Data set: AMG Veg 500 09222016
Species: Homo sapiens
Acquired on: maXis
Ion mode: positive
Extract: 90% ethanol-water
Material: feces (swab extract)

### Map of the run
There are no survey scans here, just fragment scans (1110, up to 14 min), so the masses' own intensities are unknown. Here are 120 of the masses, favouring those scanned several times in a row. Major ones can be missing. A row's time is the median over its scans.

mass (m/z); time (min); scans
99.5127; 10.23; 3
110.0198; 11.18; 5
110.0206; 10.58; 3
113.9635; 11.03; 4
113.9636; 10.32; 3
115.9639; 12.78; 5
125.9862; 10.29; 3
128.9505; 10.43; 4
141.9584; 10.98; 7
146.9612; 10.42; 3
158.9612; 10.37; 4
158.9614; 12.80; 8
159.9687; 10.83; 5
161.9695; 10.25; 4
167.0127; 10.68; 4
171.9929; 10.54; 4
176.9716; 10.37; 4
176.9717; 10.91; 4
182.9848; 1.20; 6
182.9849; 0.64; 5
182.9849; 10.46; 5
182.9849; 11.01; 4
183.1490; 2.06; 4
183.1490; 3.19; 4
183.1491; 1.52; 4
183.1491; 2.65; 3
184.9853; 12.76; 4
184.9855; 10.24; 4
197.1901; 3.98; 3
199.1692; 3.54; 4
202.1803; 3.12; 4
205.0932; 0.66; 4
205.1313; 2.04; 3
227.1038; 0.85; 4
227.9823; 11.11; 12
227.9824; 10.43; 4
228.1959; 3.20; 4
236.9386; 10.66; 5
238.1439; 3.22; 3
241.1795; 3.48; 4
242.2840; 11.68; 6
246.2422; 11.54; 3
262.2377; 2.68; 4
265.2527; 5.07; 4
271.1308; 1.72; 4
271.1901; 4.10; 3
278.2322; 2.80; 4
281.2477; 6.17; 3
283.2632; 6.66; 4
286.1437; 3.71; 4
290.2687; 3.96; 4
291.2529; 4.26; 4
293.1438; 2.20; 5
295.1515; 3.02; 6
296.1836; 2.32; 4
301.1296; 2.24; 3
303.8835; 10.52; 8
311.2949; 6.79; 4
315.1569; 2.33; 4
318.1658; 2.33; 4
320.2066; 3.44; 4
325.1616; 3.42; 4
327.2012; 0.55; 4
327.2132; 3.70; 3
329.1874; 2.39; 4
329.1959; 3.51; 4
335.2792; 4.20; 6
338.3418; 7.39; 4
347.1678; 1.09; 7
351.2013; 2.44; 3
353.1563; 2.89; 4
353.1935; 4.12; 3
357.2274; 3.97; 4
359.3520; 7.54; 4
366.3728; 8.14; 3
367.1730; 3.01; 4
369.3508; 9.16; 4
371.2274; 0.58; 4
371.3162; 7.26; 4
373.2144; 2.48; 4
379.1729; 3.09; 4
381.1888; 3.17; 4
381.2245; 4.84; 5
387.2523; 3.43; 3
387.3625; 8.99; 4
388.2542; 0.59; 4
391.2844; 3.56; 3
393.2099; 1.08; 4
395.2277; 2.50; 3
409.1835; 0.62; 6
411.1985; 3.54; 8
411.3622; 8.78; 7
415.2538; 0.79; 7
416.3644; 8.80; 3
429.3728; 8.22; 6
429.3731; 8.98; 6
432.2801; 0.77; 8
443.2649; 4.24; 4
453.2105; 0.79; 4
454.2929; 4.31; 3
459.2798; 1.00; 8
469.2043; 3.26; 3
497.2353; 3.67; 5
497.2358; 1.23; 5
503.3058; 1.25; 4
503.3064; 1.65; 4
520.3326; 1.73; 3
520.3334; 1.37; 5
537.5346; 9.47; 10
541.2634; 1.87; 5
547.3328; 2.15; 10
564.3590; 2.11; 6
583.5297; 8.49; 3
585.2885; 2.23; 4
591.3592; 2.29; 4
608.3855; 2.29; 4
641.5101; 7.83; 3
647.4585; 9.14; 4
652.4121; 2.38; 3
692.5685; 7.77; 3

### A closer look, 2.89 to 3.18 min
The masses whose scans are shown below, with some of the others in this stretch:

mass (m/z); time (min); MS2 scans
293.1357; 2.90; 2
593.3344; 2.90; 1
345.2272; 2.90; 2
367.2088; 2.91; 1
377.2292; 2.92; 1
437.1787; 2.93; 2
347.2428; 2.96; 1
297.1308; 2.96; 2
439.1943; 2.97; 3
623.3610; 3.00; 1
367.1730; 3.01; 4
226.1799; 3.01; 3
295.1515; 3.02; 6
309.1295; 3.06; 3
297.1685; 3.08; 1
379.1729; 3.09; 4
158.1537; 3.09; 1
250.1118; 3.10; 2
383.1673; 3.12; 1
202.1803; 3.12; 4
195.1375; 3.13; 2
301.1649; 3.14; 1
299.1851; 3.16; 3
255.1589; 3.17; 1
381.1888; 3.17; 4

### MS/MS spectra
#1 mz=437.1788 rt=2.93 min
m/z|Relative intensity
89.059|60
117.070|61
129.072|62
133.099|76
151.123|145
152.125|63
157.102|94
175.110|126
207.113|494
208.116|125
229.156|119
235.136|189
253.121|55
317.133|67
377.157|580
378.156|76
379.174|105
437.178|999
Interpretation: Ion formula probably C20H30NaO9+.
Annotated peaks:
- m/z 89.059 C4H9O2+
- m/z 117.070 C9H9+
- m/z 157.102 C12H13+
- m/z 175.110 C10H16NaO+
- m/z 229.156 C14H22NaO+
- m/z 253.121 C17H17O2+
- m/z 377.157 C18H26NaO7+
- m/z 437.178 C20H30NaO9+ precursor

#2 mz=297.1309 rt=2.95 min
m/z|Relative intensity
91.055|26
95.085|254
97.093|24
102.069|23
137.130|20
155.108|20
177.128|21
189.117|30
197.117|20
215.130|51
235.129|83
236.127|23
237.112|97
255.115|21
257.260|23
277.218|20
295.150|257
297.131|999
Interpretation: Ion formula probably C13H22NaO6+.
Annotated peaks:
- m/z 95.085 C7H11+
- m/z 197.117 C11H17O3+
- m/z 235.129 C12H20NaO3+
- m/z 237.112 C13H17O4+
- m/z 297.131 C13H22NaO6+ precursor
Candidates for C13H22O6 [M+Na]+, with the chance of each:
- 4,7-diacetyloxyheptyl acetate, CC(=O)OCCCC(CCCOC(C)=O)OC(C)=O (19%)
- [(2S,3S,4R)-3,4-diacetyloxy-2-methylhexyl] acetate, CCC(OC(C)=O)C(OC(C)=O)C(C)COC(C)=O (4%)
- other (77%)

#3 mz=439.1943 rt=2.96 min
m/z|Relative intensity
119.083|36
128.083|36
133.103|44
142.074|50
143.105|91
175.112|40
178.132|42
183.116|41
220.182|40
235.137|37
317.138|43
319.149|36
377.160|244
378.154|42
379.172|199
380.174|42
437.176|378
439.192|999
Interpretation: Ion formula probably C20H32NaO9+. A better scan would help confirm this.

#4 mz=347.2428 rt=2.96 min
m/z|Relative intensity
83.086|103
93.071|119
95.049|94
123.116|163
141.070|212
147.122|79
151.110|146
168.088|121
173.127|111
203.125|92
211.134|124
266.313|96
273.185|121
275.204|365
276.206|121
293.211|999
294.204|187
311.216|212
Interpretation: Likely formula C18H34O6 ([M+H]+, ion C18H35O6+).
Annotated peaks:
- m/z 83.086 C6H11+
- m/z 95.049 C6H7O+
- m/z 123.116 C9H15+
- m/z 141.070 C11H9+
- m/z 293.211 C18H29O3+
Candidates for C18H34O6 [M+H]+, with the chance of each:
- Phloionic acid, O=C(O)CCCCCCCC(O)C(O)CCCCCCCC(=O)O (38%)
- CCCCCC(O)C(O)C1OC1C(O)CCCCCCCC(=O)O (6%)
- 13-(2,3-dihydroxycyclopentyl)-6,7-dihydroxytridecanoic acid, O=C(O)CCCCC(O)C(O)CCCCCCC1CCC(O)C1O (4%)
- other (52%)

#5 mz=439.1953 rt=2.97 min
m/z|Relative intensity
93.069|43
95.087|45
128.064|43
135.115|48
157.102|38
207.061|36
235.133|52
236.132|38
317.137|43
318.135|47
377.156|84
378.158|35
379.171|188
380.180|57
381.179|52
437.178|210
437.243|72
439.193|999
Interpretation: Fragments with one fitting formula: 157.102 C12H13+. Formula: undetermined. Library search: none.

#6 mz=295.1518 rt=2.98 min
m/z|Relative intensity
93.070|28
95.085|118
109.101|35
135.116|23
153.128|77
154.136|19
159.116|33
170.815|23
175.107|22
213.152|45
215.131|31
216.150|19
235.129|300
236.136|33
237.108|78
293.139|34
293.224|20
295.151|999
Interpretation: Ion formula probably C14H24NaO5+. A better scan would help confirm this.
Annotated peaks:
- m/z 93.070 C7H9+
- m/z 95.085 C7H11+
- m/z 109.101 C8H13+
- m/z 135.116 C10H15+
- m/z 153.128 C10H17O+
- m/z 159.116 C12H15+
- m/z 235.129 C12H20NaO3+
- m/z 295.151 C14H24NaO5+ precursor
Candidates for C14H24O5 [M+Na]+, with the chance of each:
- CC(=O)OC1CC(C(C)(C)O)C(OC(C)=O)CC1C (10%)
- CCCCCC(CC(=CC(=O)OC)OC)OC(C)=O (in silico) (3%)
- other (87%)

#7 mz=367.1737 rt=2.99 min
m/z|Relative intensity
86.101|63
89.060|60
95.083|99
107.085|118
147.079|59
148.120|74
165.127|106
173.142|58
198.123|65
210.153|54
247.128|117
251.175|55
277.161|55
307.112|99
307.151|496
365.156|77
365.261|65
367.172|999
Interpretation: Ion formula probably C17H28NaO7+. A better scan would help confirm this.
Annotated peaks:
- m/z 89.060 C4H9O2+
- m/z 107.085 C8H11+
- m/z 165.127 C11H17O+
- m/z 307.151 C15H24NaO5+
- m/z 367.172 C17H28NaO7+ precursor

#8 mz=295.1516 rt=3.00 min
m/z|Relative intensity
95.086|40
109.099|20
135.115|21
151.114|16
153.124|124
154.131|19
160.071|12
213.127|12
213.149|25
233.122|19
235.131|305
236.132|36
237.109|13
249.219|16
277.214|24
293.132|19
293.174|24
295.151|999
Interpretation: Ion formula probably C14H24NaO5+. A better scan would help confirm this.
Annotated peaks:
- m/z 153.124 C8H18NaO+
- m/z 235.131 C12H20NaO3+
- m/z 237.109 C11H18NaO4+
- m/z 295.151 C14H24NaO5+ precursor
Candidates for C14H24O5 [M+Na]+, with the chance of each:
- CC(=O)OC1CC(C(C)(C)O)C(OC(C)=O)CC1C (9%)
- CC(=O)OCC(C)(OC(C)=O)C1CCC(CO)CC1 (in silico) (4%)
- other (87%)

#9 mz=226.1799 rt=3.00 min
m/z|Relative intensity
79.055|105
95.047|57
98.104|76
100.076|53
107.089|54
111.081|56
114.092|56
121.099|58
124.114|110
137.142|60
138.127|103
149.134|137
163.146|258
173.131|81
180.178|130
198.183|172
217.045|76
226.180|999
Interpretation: Ion formula probably C13H24NO2+.

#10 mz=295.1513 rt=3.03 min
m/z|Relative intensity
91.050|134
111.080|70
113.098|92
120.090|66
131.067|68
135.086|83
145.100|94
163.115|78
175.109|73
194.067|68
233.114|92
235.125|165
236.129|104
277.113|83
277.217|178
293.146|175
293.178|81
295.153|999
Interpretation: Formula: undetermined. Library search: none.

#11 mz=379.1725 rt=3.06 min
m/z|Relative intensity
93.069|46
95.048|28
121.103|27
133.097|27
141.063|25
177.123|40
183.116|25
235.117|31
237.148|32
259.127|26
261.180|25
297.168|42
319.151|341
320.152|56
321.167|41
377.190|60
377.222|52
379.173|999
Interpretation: Ion formula probably C18H28NaO7+.
Annotated peaks:
- m/z 93.069 C7H9+
- m/z 183.116 C14H15+
- m/z 235.117 C10H19O6+
- m/z 237.148 C14H21O3+
- m/z 319.151 C16H24NaO5+
- m/z 321.167 C16H26NaO5+
- m/z 379.173 C18H28NaO7+ precursor

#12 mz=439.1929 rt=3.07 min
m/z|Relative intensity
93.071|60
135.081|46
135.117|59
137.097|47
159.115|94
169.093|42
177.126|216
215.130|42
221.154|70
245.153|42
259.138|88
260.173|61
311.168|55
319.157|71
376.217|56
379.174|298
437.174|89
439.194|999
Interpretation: Likely formula C20H32O9 ([M+Na]+, ion C20H32NaO9+). Likely class: Carboxylic acids and derivatives. A better scan would help confirm this.
Annotated peaks:
- m/z 135.081 C9H11O+
- m/z 135.117 C10H15+
- m/z 137.097 C9H13O+
- m/z 177.126 C12H17O+
- m/z 221.154 C14H21O2+
- m/z 245.153 C16H21O2+
- m/z 311.168 C13H27O8+
- m/z 439.194 C20H32NaO9+ precursor
Candidates for C20H32O9 [M+Na]+, with the chance of each:
- CCCCC(OC(C)=O)C(OC(C)=O)C(OC(C)=O)C(CCCC=O)OC(C)=O (7%)
- CC(=O)OC(C)CC(CC(CC1CC(OC(C)=O)CCO1)OC(C)=O)OC(C)=O (5%)
- other (88%)

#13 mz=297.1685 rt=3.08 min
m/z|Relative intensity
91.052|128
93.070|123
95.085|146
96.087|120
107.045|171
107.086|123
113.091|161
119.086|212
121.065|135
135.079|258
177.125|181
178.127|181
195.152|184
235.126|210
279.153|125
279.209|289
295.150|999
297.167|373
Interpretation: Ion formula probably C16H25O5+. A better scan would help confirm this. Much of the strong signal is not assigned to this ion.

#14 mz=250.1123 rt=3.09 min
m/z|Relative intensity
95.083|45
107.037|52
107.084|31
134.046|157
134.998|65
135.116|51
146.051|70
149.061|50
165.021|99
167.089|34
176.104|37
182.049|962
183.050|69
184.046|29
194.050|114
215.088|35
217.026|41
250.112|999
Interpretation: Ion formula probably C11H16N5S+. A better scan would help confirm this.
Annotated peaks:
- m/z 134.046 C5H4N5+
- m/z 182.049 C6H8N5S+
- m/z 194.050 C7H8N5S+
- m/z 250.112 C11H16N5S+ precursor
Candidates for C11H15N5S [M+H]+, with the chance of each:
- N-(3-methylbut-2-enyl)-2-methylsulfanyl-7H-purin-6-amine, CSc1nc(NCC=C(C)C)c2[nH]cnc2n1 (26%)
- other (74%)

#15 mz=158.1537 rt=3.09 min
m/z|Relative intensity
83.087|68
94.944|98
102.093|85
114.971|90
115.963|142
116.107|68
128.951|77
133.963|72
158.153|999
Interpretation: Likely formula C9H19NO ([M+H]+, ion C9H20NO+).

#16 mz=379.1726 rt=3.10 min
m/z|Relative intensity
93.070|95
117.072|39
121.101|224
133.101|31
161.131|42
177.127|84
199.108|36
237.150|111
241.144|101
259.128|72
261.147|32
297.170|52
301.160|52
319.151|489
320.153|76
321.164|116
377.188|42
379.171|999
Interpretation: Likely formula C18H28O7 ([M+Na]+, ion C18H28NaO7+). Likely class: Carboxylic acids and derivatives.
Annotated peaks:
- m/z 93.070 C7H9+
- m/z 121.101 C9H13+
- m/z 133.101 C10H13+
- m/z 177.127 C12H17O+
- m/z 199.108 C12H16NaO+
- m/z 241.144 C13H21O4+
- m/z 261.147 C16H21O3+
- m/z 297.170 C16H25O5+
- m/z 319.151 C16H24NaO5+
- m/z 379.171 C18H28NaO7+ precursor

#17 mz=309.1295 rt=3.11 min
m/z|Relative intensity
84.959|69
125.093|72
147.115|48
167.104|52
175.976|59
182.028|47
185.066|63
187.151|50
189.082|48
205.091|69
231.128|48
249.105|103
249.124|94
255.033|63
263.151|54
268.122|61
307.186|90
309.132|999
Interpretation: Ion formula probably C14H22NaO6+. A better scan would help confirm this.

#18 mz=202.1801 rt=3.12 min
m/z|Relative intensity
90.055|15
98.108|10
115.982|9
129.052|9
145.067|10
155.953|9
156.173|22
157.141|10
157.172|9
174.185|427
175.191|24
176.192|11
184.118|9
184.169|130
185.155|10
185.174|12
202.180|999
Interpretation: Likely formula C11H23NO2 ([M+H]+, ion C11H24NO2+). A better scan would help confirm this.
Annotated peaks:
- m/z 174.185 C10H24NO+
- m/z 184.169 C11H22NO+
- m/z 202.180 C11H24NO2+ precursor

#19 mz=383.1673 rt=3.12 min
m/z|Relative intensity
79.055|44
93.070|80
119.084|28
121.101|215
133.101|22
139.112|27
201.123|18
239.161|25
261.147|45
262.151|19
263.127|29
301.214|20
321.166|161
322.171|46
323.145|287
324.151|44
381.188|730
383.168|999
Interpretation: Likely formula C17H28O8 ([M+Na]+, ion C17H28NaO8+). Likely class: Carboxylic acids and derivatives.
Annotated peaks:
- m/z 79.055 C6H7+
- m/z 93.070 C7H9+
- m/z 121.101 C9H13+
- m/z 261.147 C16H21O3+
- m/z 321.166 C16H26NaO5+
- m/z 323.145 C15H24NaO6+
- m/z 383.168 C17H28NaO8+ precursor
Candidates for C17H28O8 [M+Na]+, with the chance of each:
- 4,6,8-triacetyloxynonan-2-yl acetate, CC(=O)OC(C)CC(CC(CC(C)OC(C)=O)OC(C)=O)OC(C)=O (25%)
- [5-acetyloxy-3,3-bis(2-acetyloxyethyl)pentyl] acetate, CC(=O)OCCC(CCOC(C)=O)(CCOC(C)=O)CCOC(C)=O (23%)
- [(2R,3R,4R,5S)-3,4,5-triacetyloxynonan-2-yl] acetate, CCCCC(OC(C)=O)C(OC(C)=O)C(OC(C)=O)C(C)OC(C)=O (8%)
- other (44%)

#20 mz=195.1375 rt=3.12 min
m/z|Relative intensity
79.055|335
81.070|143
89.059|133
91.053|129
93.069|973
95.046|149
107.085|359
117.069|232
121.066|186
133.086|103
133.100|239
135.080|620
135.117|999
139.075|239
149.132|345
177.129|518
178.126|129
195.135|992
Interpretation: Neutral losses: CH2O2 to 149.132, C4H8 to 139.075, C2H4O2 to 135.117. Fragments with one fitting formula: 149.132 C11H17+, 135.117 C10H15+, 135.080 C9H11O+, 133.100 C10H13+, 107.085 C8H11+, 93.069 C7H9+, 91.053 C7H7+, 89.059 C4H9O2+, 81.070 C6H9+, 79.055 C6H7+. Formula: undetermined. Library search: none.

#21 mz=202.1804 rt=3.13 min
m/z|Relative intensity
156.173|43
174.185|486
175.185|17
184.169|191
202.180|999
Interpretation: Likely formula C11H23NO2 ([M+H]+, ion C11H24NO2+).
Annotated peaks:
- m/z 174.185 C10H24NO+
- m/z 184.169 C11H22NO+
- m/z 202.180 C11H24NO2+ precursor
Candidates for C11H23NO2 [M+H]+, with the chance of each:
- CCCCCCCCN(C=O)CCO (in silico) (18%)
- other (82%)

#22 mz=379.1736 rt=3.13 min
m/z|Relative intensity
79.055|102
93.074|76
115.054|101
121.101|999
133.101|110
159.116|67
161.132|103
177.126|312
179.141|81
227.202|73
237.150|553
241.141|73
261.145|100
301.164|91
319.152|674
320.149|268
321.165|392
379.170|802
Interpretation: Likely formula C18H28O7 ([M+Na]+, ion C18H28NaO7+). Likely class: Carboxylic acids and derivatives.
Annotated peaks:
- m/z 79.055 C6H7+
- m/z 115.054 C9H7+
- m/z 121.101 C9H13+
- m/z 133.101 C10H13+
- m/z 159.116 C12H15+
- m/z 161.132 C12H17+
- m/z 177.126 C12H17O+
- m/z 179.141 C10H20NaO+
- m/z 241.141 C11H22NaO4+
- m/z 261.145 C14H22NaO3+
- m/z 301.164 C15H25O6+
- m/z 319.152 C16H24NaO5+
- m/z 321.165 C16H26NaO5+

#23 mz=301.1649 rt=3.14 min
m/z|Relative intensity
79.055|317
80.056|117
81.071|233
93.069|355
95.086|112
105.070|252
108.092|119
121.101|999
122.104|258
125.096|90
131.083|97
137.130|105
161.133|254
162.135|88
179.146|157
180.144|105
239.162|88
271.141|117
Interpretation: Ion formula probably C15H25O6+. A better scan would help confirm this.
Annotated peaks:
- m/z 93.069 C7H9+
- m/z 95.086 C7H11+
- m/z 105.070 C8H9+
- m/z 121.101 C9H13+
- m/z 125.096 C8H13O+
- m/z 161.133 C12H17+
- m/z 239.162 C14H23O3+

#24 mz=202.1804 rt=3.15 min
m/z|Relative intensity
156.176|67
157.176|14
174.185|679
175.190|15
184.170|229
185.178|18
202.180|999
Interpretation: Likely formula C11H23NO2 ([M+H]+, ion C11H24NO2+).
Annotated peaks:
- m/z 174.185 C10H24NO+
- m/z 184.170 C11H22NO+
- m/z 202.180 C11H24NO2+ precursor
Candidates for C11H23NO2 [M+H]+, with the chance of each:
- CCCCCCCCN(C=O)CCO (in silico) (18%)
- other (82%)

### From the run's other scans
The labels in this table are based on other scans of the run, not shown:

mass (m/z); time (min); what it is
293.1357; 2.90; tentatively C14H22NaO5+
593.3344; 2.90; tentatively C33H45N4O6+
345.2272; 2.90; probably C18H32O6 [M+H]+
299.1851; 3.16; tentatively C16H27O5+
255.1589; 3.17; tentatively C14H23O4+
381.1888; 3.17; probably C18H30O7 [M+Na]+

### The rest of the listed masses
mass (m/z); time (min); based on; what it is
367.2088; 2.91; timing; probably [M+Na]+ of the molecule that gives 345.2272 (C18H32O6)
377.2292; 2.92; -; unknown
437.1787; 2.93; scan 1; tentatively C20H30NaO9+
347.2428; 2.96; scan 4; probably C18H34O6 [M+H]+
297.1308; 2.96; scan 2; tentatively C13H22NaO6+
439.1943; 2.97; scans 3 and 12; probably C20H32O9 [M+Na]+
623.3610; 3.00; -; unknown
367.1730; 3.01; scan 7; tentatively C17H28NaO7+
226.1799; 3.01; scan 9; tentatively C13H24NO2+
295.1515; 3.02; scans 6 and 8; tentatively C14H24NaO5+
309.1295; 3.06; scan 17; tentatively C14H22NaO6+
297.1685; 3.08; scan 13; tentatively C16H25O5+ (the spectrum may be mixed)
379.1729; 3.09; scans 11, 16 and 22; probably C18H28O7 [M+Na]+
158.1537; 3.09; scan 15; probably C9H19NO [M+H]+
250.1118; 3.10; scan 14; tentatively C11H16N5S+
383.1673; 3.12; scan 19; probably C17H28O8 [M+Na]+
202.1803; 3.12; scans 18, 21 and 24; probably C11H23NO2 [M+H]+
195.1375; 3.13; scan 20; unknown
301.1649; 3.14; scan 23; tentatively C15H25O6+

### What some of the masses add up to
- At 2.90 min, 2 masses probably come from one molecule, C18H32O6: 345.2272 [M+H]+ and 367.2088 [M+Na]+.